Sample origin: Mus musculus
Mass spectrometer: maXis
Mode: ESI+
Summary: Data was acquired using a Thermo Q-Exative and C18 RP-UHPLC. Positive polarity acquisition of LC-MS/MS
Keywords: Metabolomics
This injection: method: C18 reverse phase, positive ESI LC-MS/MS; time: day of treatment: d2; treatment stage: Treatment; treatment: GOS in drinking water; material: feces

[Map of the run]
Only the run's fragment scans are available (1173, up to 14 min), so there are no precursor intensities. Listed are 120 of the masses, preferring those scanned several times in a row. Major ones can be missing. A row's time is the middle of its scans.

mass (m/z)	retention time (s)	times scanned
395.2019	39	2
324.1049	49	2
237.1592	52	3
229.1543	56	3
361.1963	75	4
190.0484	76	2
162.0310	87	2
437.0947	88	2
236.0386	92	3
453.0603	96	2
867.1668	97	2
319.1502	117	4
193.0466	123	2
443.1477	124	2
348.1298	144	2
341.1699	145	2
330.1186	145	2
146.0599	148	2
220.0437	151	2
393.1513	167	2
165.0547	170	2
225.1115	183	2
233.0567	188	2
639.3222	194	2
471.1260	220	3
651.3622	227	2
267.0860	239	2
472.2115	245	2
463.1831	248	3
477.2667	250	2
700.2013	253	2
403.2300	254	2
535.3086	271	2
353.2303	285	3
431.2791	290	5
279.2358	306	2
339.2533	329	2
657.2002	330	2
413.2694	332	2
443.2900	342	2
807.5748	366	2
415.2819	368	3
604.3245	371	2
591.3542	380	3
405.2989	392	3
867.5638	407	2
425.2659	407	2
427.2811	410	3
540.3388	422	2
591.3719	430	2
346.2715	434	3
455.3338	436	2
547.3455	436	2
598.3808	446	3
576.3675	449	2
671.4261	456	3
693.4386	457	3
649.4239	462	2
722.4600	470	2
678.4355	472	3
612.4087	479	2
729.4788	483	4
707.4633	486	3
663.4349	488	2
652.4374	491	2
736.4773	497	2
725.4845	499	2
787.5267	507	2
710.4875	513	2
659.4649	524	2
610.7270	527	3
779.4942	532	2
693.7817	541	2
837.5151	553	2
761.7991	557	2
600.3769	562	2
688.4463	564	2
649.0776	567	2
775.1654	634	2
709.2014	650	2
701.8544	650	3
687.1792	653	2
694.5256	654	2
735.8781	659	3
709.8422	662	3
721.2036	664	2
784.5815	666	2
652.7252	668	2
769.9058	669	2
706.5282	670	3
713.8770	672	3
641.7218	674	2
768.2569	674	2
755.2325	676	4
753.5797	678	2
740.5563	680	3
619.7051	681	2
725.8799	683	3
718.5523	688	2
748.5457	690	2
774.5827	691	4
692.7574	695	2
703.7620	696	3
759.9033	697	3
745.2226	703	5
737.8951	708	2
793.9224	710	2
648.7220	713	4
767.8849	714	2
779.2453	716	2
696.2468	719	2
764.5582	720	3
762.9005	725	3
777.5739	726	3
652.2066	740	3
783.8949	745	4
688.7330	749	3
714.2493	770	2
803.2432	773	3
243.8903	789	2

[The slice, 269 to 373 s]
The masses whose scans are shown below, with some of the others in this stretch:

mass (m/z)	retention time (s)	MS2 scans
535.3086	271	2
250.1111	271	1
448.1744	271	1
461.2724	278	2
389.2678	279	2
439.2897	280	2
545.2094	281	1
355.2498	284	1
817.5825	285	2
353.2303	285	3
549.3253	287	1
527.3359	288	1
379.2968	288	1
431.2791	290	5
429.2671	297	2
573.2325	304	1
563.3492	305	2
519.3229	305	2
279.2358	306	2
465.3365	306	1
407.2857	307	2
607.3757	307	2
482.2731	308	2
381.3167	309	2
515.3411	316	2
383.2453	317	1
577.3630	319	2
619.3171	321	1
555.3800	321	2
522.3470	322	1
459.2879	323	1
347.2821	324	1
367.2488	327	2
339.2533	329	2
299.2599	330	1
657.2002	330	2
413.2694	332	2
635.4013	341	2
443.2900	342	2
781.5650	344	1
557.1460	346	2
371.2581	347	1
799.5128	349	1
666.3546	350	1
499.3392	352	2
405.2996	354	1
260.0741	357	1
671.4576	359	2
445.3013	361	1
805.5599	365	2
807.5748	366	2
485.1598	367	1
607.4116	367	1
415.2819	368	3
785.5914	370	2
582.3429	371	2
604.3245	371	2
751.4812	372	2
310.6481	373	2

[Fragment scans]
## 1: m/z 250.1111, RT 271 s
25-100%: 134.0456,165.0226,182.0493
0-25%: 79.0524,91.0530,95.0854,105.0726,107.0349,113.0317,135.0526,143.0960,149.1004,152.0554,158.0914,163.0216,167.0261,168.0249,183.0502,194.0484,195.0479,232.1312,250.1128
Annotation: C11H16N5S+; most likely C11H15N5S as [M+H]+. No structure assigned. Likely class: Imidazopyrimidines.
Possible structures for C11H15N5S [M+H]+ (probability): 33% N-(3-methylbut-2-enyl)-2-methylsulfanyl-7H-purin-6-amine, CSc1nc(NCC=C(C)C)c2[nH]cnc2n1; 67% something else
Peaks: m/z 95.0854 C7H11+ (C4H5N5S lost); m/z 105.0726 C5H13S+ (C6H3N5 lost); m/z 107.0349 C4H3N4+ (C7H13NS lost); m/z 134.0456 C5H4N5+ (C6H12S lost); m/z 165.0226 C6H5N4S+ (C5H11N lost); m/z 182.0493 C6H8N5S+ (C5H8 lost); m/z 194.0484 C7H8N5S+ (C4H8 lost); m/z 250.1128 C11H16N5S+ (precursor)

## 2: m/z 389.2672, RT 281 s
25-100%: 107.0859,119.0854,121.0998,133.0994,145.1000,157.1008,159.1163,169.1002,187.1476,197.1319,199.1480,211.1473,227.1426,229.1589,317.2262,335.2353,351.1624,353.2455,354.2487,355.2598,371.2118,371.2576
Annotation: The ion is C24H37O4+.
Possible structures (probability): 11% 3,12-Diketocholanic acid, CC(CCC(=O)O)C1CCC2C3CCC4CC(=O)CCC4(C)C3CC(=O)C12C as [M+H]+; 6% CC(CCC(=O)O)C1CCC2C3C(O)C(O)C4CC(O)CCC4(C)C3CC(O)C12C as [M+H-2H2O]+; 4% 7-Ketodeoxycholic acid, CC(CCC(=O)O)C1CCC2C3C(=O)CC4CC(O)CCC4(C)C3CC(O)C12C as [M+H-H2O]+; 79% something else
Peaks: m/z 107.0859 C8H11+; m/z 119.0854 C9H11+; m/z 157.1008 C12H13+; m/z 159.1163 C12H15+; m/z 169.1002 C13H13+; m/z 187.1476 C14H19+; m/z 197.1319 C15H17+ (C9H20O4 lost); m/z 199.1480 C15H19+ (C9H18O4 lost); m/z 211.1473 C16H19+ (C8H18O4 lost); m/z 227.1426 C16H19O+ (C8H18O3 lost); m/z 229.1589 C16H21O+ (C8H16O3 lost); m/z 317.2262 C24H29+; m/z 335.2353 C24H31O+ (3 H2O lost); m/z 353.2455 C24H33O2+ (2 H2O lost); m/z 371.2576 C24H35O3+ (H2O lost)

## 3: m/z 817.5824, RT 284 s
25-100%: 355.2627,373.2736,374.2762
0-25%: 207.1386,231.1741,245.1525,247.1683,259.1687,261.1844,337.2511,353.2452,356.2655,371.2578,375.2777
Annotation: The ion is C48H81O10+. Likely class: Steroids and steroid derivatives.
Peaks: m/z 247.1683 C16H23O2+; m/z 261.1844 C17H25O2+; m/z 355.2627 C24H35O2+; m/z 373.2736 C24H37O3+

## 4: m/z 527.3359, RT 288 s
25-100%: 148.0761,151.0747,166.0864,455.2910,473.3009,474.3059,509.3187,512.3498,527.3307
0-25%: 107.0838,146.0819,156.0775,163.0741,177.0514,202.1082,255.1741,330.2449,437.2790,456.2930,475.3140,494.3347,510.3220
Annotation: Fragments with one fitting formula: 146.0819 C6H12NO3+. No confident formula. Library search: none.

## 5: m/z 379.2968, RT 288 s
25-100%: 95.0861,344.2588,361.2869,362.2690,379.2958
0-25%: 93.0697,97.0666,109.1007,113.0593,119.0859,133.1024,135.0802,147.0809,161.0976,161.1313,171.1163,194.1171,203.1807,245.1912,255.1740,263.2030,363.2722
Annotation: The ion is C22H39N2O3+.
Peaks: m/z 93.0697 C7H9+; m/z 95.0861 C7H11+; m/z 109.1007 C8H13+; m/z 113.0593 C6H9O2+; m/z 119.0859 C9H11+; m/z 135.0802 C9H11O+; m/z 147.0809 C10H11O+; m/z 171.1163 C13H15+; m/z 194.1171 C11H16NO2+ (C11H23NO lost); m/z 245.1912 C17H25O+ (C5H14N2O2 lost); m/z 344.2588 C22H34NO2+ (H2O + NH3 lost); m/z 361.2869 C22H37N2O2+ (H2O lost); m/z 362.2690 C22H36NO3+ (NH3 lost); m/z 379.2958 C22H39N2O3+ (precursor)

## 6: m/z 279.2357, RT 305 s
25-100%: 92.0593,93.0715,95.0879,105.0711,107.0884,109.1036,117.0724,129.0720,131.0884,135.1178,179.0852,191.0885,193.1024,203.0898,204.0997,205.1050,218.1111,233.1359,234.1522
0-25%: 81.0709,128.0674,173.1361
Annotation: No confident formula. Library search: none.

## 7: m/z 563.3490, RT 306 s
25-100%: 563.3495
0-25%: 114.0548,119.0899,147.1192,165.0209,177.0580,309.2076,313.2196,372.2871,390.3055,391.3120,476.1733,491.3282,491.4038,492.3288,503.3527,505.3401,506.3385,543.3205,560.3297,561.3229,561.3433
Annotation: Fragments with one fitting formula: 114.0548 C5H8NO2+. No confident formula. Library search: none.

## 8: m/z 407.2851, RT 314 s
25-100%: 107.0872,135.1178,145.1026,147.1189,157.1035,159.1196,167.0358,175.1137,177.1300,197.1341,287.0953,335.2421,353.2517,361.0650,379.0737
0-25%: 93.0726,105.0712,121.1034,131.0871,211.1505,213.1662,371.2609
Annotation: Mass differences fit 3 H2O to 353.2517. No confident formula. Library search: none.

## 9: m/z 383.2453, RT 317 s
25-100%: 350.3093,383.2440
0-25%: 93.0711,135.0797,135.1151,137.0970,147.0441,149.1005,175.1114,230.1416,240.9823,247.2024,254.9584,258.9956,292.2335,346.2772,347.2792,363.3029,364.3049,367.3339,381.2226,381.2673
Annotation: Fragments with one fitting formula: 137.0970 C9H13O+. No confident formula. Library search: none.

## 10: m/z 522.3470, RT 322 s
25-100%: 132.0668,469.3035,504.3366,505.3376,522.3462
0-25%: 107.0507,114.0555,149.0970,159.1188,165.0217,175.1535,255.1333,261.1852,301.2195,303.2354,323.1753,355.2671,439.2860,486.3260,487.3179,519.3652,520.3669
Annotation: Mass differences fit H2O to 504.3366, 2 H2O to 486.3260. Fragments with one fitting formula: 114.0555 C5H8NO2+. No confident formula. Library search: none.

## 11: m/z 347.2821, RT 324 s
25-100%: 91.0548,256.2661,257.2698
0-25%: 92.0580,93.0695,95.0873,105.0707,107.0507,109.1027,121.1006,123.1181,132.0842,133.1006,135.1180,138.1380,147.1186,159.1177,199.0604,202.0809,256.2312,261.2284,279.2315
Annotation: Fragments with one fitting formula: 133.1006 C10H13+, 121.1006 C9H13+, 105.0707 C8H9+, 93.0695 C7H9+, 91.0548 C7H7+. Often a marker: 91.0548 (benzyl or tropylium); isomers are possible. No confident formula. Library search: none.

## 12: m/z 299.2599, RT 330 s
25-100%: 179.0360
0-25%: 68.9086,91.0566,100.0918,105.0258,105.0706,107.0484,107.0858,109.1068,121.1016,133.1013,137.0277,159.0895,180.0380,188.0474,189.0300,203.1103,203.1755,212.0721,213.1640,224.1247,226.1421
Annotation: No confident formula. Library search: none.

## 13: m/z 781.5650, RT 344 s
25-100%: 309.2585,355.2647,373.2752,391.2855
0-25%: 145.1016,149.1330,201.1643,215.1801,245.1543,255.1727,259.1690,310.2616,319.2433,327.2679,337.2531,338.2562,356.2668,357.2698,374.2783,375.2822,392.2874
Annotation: The ion is C48H77O8+. Likely class: Steroids and steroid derivatives.
Peaks: m/z 145.1016 C11H13+; m/z 215.1801 C16H23+; m/z 309.2585 C23H33+; m/z 327.2679 C23H35O+; m/z 337.2531 C24H33O+; m/z 355.2647 C24H35O2+; m/z 373.2752 C24H37O3+; m/z 391.2855 C24H39O4+

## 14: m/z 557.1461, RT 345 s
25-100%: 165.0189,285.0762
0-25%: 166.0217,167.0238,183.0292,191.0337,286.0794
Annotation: The ion is C31H25O10+.
Peaks: m/z 165.0189 C8H5O4+; m/z 183.0292 C8H7O5+; m/z 191.0337 C10H7O4+; m/z 285.0762 C16H13O5+

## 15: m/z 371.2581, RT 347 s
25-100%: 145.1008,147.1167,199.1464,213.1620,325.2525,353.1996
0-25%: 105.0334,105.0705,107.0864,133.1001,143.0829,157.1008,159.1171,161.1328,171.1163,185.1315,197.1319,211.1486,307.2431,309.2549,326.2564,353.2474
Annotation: The ion is C24H35O3+. Likely class: Steroids and steroid derivatives.
Possible structures for C24H34O3 [M+H]+ (probability): 10% CC(CCC(=O)O)C1CCC2C3C=CC4C=CCCC4(C)C3CC(=O)C12C (in silico); 4% 3-Oxo-5beta-chola-8(14),11-dien-24-oic Acid, CC(CCC(=O)O)C1CCC2=C3CCC4CC(=O)CCC4(C)C3C=CC21C; 86% something else
Peaks: m/z 105.0334 C7H5O+; m/z 105.0705 C8H9+; m/z 107.0864 C8H11+; m/z 133.1001 C10H13+; m/z 145.1008 C11H13+; m/z 147.1167 C11H15+; m/z 157.1008 C12H13+; m/z 159.1171 C12H15+; m/z 161.1328 C12H17+; m/z 171.1163 C13H15+; m/z 185.1315 C14H17+ (C10H18O3 lost); m/z 197.1319 C15H17+ (C9H18O3 lost); m/z 211.1486 C16H19+ (C8H16O3 lost); m/z 307.2431 C23H31+ (CH2O2 + H2O lost); m/z 325.2525 C23H33O+ (CH2O2 lost); m/z 353.2474 C24H33O2+ (H2O lost)

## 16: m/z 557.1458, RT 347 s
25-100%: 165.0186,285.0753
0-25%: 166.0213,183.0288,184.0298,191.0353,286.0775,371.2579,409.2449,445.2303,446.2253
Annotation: C31H25O10+; most likely C31H24O10 as [M+H]+. No structure assigned.
Possible structures for C31H24O10 [M+H]+ (probability): 10% O=C1CC(c2ccc(O)cc2)Oc2cc(O)c(Cc3c(O)cc(O)c4c3OC(c3ccc(O)cc3)CC4=O)c(O)c21 (in silico); 9% O=C(C=Cc1ccc(O)cc1)c1c(O)cc(O)c(Cc2c(O)cc(O)c(C(=O)C=Cc3ccc(O)cc3)c2O)c1O (in silico); 81% something else
Peaks: m/z 165.0186 C8H5O4+; m/z 183.0288 C8H7O5+; m/z 285.0753 C16H13O5+

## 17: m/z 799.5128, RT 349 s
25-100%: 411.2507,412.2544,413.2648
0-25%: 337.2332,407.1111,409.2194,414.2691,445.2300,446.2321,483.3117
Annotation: The ion is C48H72NaO8+. Likely class: Steroids and steroid derivatives.
Peaks: m/z 413.2648 C24H38NaO4+

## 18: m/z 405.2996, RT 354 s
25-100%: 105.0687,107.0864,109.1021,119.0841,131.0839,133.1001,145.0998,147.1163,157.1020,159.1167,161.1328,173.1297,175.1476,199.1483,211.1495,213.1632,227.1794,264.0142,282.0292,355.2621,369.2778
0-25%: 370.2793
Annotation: The ion is C25H41O4+.
Peaks: m/z 107.0864 C8H11+; m/z 109.1021 C8H13+; m/z 133.1001 C10H13+; m/z 147.1163 C11H15+; m/z 157.1020 C12H13+; m/z 159.1167 C12H15+; m/z 161.1328 C12H17+; m/z 175.1476 C13H19+; m/z 199.1483 C15H19+; m/z 213.1632 C16H21+ (C9H20O4 lost); m/z 227.1794 C17H23+ (C8H18O4 lost); m/z 355.2621 C24H35O2+; m/z 369.2778 C25H37O2+ (2 H2O lost)

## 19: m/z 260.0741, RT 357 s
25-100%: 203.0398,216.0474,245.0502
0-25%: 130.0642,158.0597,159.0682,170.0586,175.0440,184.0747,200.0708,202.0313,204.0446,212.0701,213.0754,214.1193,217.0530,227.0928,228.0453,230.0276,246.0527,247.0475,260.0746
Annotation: C14H14NO2S+; most likely C14H13NO2S as [M+H]+. No structure assigned.
Peaks: m/z 130.0642 C9H8N+ (C5H6O2S lost); m/z 158.0597 C10H8NO+ (C4H6OS lost); m/z 175.0440 C10H9NS+•; m/z 184.0747 C12H10NO+ (C2H4OS lost); m/z 200.0708 C12H10NO2+ (C2H4S lost); m/z 202.0313 C11H8NOS+ (C3H6O lost); m/z 203.0398 C11H9NOS+•; m/z 212.0701 C13H10NO2+ (CH4S lost); m/z 216.0474 C12H10NOS+ (C2H4O lost); m/z 230.0276 C12H8NO2S+ (C2H6 lost); m/z 245.0502 C13H11NO2S+•; m/z 260.0746 C14H14NO2S+ (precursor)

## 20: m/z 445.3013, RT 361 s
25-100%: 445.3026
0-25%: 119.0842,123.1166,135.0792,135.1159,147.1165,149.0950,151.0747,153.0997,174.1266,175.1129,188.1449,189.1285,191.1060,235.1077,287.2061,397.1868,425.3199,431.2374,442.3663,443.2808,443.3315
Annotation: Fragments with one fitting formula: 147.1165 C11H15+, 135.1159 C10H15+, 123.1166 C9H15+. No confident formula. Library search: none.

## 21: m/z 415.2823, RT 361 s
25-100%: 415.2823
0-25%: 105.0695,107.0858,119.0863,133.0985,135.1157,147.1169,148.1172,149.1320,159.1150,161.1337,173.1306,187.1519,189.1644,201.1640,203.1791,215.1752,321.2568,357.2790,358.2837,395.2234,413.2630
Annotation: [M+Na]+ of C24H40O4. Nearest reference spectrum ChenoDeoxyCholic acid, CC(CCC(=O)O)C1CCC2C3C(O)CC4CC(O)CCC4(C)C3CCC12C; the fit is partial, so an isomer is as likely. Ambiguous: Deoxycholic acid (CC(CCC(=O)O)C1CCC2C3CCC4CC(O)CCC4(C)C3CC(O)C12C) fits too. Belongs to Lipids and lipid-like molecules / Steroids and steroid derivatives.
Peaks: m/z 105.0695 C8H9+; m/z 107.0858 C8H11+; m/z 119.0863 C9H11+; m/z 147.1169 C11H15+; m/z 149.1320 C11H17+; m/z 189.1644 C14H21+; m/z 201.1640 C15H21+; m/z 203.1791 C15H23+; m/z 357.2790 C24H37O2+; m/z 415.2823 C24H40NaO4+ (precursor)

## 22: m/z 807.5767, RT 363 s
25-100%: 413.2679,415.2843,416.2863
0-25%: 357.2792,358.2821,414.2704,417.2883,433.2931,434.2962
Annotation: Comes out with scan 21, and the two masses fit one molecule, C24H40O4, as [M+Na]+ there and [2M+Na]+ here. The ion is then C48H80NaO8+.
Peaks: m/z 357.2792 C24H37O2+; m/z 415.2843 C26H39O4+

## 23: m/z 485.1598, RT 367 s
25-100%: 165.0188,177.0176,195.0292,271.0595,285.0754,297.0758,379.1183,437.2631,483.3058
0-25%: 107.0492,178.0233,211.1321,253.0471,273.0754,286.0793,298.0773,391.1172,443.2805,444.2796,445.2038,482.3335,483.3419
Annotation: C29H25O7+; most likely C29H24O7 as [M+H]+. No structure assigned.
Possible structures for C29H24O7 [M+H]+ (probability): 7% O=C1CC(c2ccc(O)cc2)Oc2c(Cc3cccc(O)c3)c(O)c(Cc3ccccc3O)c(O)c21 (in silico); 3% O=C1c2c(O)c(Cc3ccc(O)cc3)c(O)c(Cc3ccc(O)cc3)c2OC(c2ccccc2)C1O; 3% O=C1CC(c2ccc(O)cc2)Oc2c(Cc3ccccc3O)c(O)c(Cc3ccccc3O)c(O)c21 (in silico); 87% something else
Peaks: m/z 107.0492 C7H7O+; m/z 165.0188 C8H5O4+; m/z 177.0176 C9H5O4+; m/z 195.0292 C9H7O5+; m/z 271.0595 C15H11O5+; m/z 273.0754 C15H13O5+; m/z 285.0754 C16H13O5+; m/z 297.0758 C17H13O5+ (C12H12O2 lost); m/z 379.1183 C22H19O6+ (C7H6O lost); m/z 391.1172 C23H19O6+ (C6H6O lost)

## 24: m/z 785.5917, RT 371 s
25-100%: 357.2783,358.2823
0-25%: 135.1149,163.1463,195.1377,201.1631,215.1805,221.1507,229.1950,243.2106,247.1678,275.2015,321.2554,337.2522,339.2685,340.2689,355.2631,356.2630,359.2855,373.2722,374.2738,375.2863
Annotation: Comes out with scan 21, and together they fit one molecule, C24H40O4, as [M+Na]+ there and [2M+H]+ here. So this ion is probably C48H81O8+.
Peaks: m/z 337.2522 C24H33O+; m/z 339.2685 C24H35O+; m/z 355.2631 C24H35O2+; m/z 357.2783 C24H37O2+; m/z 373.2722 C24H37O3+

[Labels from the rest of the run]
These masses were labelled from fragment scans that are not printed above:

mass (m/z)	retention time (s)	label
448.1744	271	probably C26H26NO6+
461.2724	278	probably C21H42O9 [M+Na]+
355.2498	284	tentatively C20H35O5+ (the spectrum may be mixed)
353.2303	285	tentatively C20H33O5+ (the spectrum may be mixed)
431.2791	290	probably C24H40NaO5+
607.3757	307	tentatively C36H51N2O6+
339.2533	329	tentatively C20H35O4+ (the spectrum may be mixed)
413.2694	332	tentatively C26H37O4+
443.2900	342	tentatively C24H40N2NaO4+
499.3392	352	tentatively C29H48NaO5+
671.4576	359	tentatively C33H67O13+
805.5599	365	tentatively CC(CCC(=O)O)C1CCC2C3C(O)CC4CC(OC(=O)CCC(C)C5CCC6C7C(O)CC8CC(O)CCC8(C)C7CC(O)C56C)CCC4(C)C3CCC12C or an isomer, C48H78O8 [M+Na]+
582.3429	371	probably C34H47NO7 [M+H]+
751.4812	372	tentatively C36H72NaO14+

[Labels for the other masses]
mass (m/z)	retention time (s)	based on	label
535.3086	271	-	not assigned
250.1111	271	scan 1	probably C11H15N5S [M+H]+
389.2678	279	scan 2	C24H37O4+
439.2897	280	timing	probably [M+H]+ of the molecule that gives 461.2724 (C21H42O9)
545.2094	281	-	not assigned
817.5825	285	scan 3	C48H81O10+
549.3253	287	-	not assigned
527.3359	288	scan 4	not assigned
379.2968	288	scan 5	C22H39N2O3+
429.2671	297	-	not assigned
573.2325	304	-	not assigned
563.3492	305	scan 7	not assigned
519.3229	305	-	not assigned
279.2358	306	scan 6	not assigned
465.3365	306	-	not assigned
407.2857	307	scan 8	not assigned
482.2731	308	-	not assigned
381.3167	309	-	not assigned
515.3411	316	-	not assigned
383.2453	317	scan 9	not assigned
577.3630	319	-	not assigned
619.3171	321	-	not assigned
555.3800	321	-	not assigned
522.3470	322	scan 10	not assigned
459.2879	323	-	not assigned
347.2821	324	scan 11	not assigned
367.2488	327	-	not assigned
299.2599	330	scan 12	not assigned
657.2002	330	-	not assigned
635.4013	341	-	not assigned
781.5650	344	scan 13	C48H77O8+
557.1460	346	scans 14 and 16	probably C31H24O10 [M+H]+
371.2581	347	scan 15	C24H35O3+
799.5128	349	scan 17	C48H72NaO8+
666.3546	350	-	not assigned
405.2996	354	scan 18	C25H41O4+
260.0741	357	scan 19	probably C14H13NO2S [M+H]+
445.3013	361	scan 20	not assigned
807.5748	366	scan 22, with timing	probably [2M+Na]+ of the molecule that gives 415.2819 (tentatively ChenoDeoxyCholic acid or an isomer)
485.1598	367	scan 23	probably C29H24O7 [M+H]+
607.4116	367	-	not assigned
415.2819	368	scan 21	tentatively ChenoDeoxyCholic acid or an isomer, C24H40O4 [M+Na]+
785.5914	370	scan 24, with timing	probably [2M+H]+ of the molecule that gives 415.2819 (tentatively ChenoDeoxyCholic acid or an isomer)
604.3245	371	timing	probably [M+Na]+ of the molecule that gives 582.3429 (C34H47NO7)
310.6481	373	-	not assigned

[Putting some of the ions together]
- At 278 s, 2 masses probably come from one molecule, C21H42O9: 461.2724 [M+Na]+ and 439.2897 [M+H]+.
- At 368 s, 3 masses probably come from one molecule, tentatively ChenoDeoxyCholic acid or an isomer (C24H40O4): 415.2819 [M+Na]+, 785.5914 [2M+H]+ and 807.5748 [2M+Na]+.
- At 371 s, 2 masses probably come from one molecule, C34H47NO7: 582.3429 [M+H]+ and 604.3245 [M+Na]+.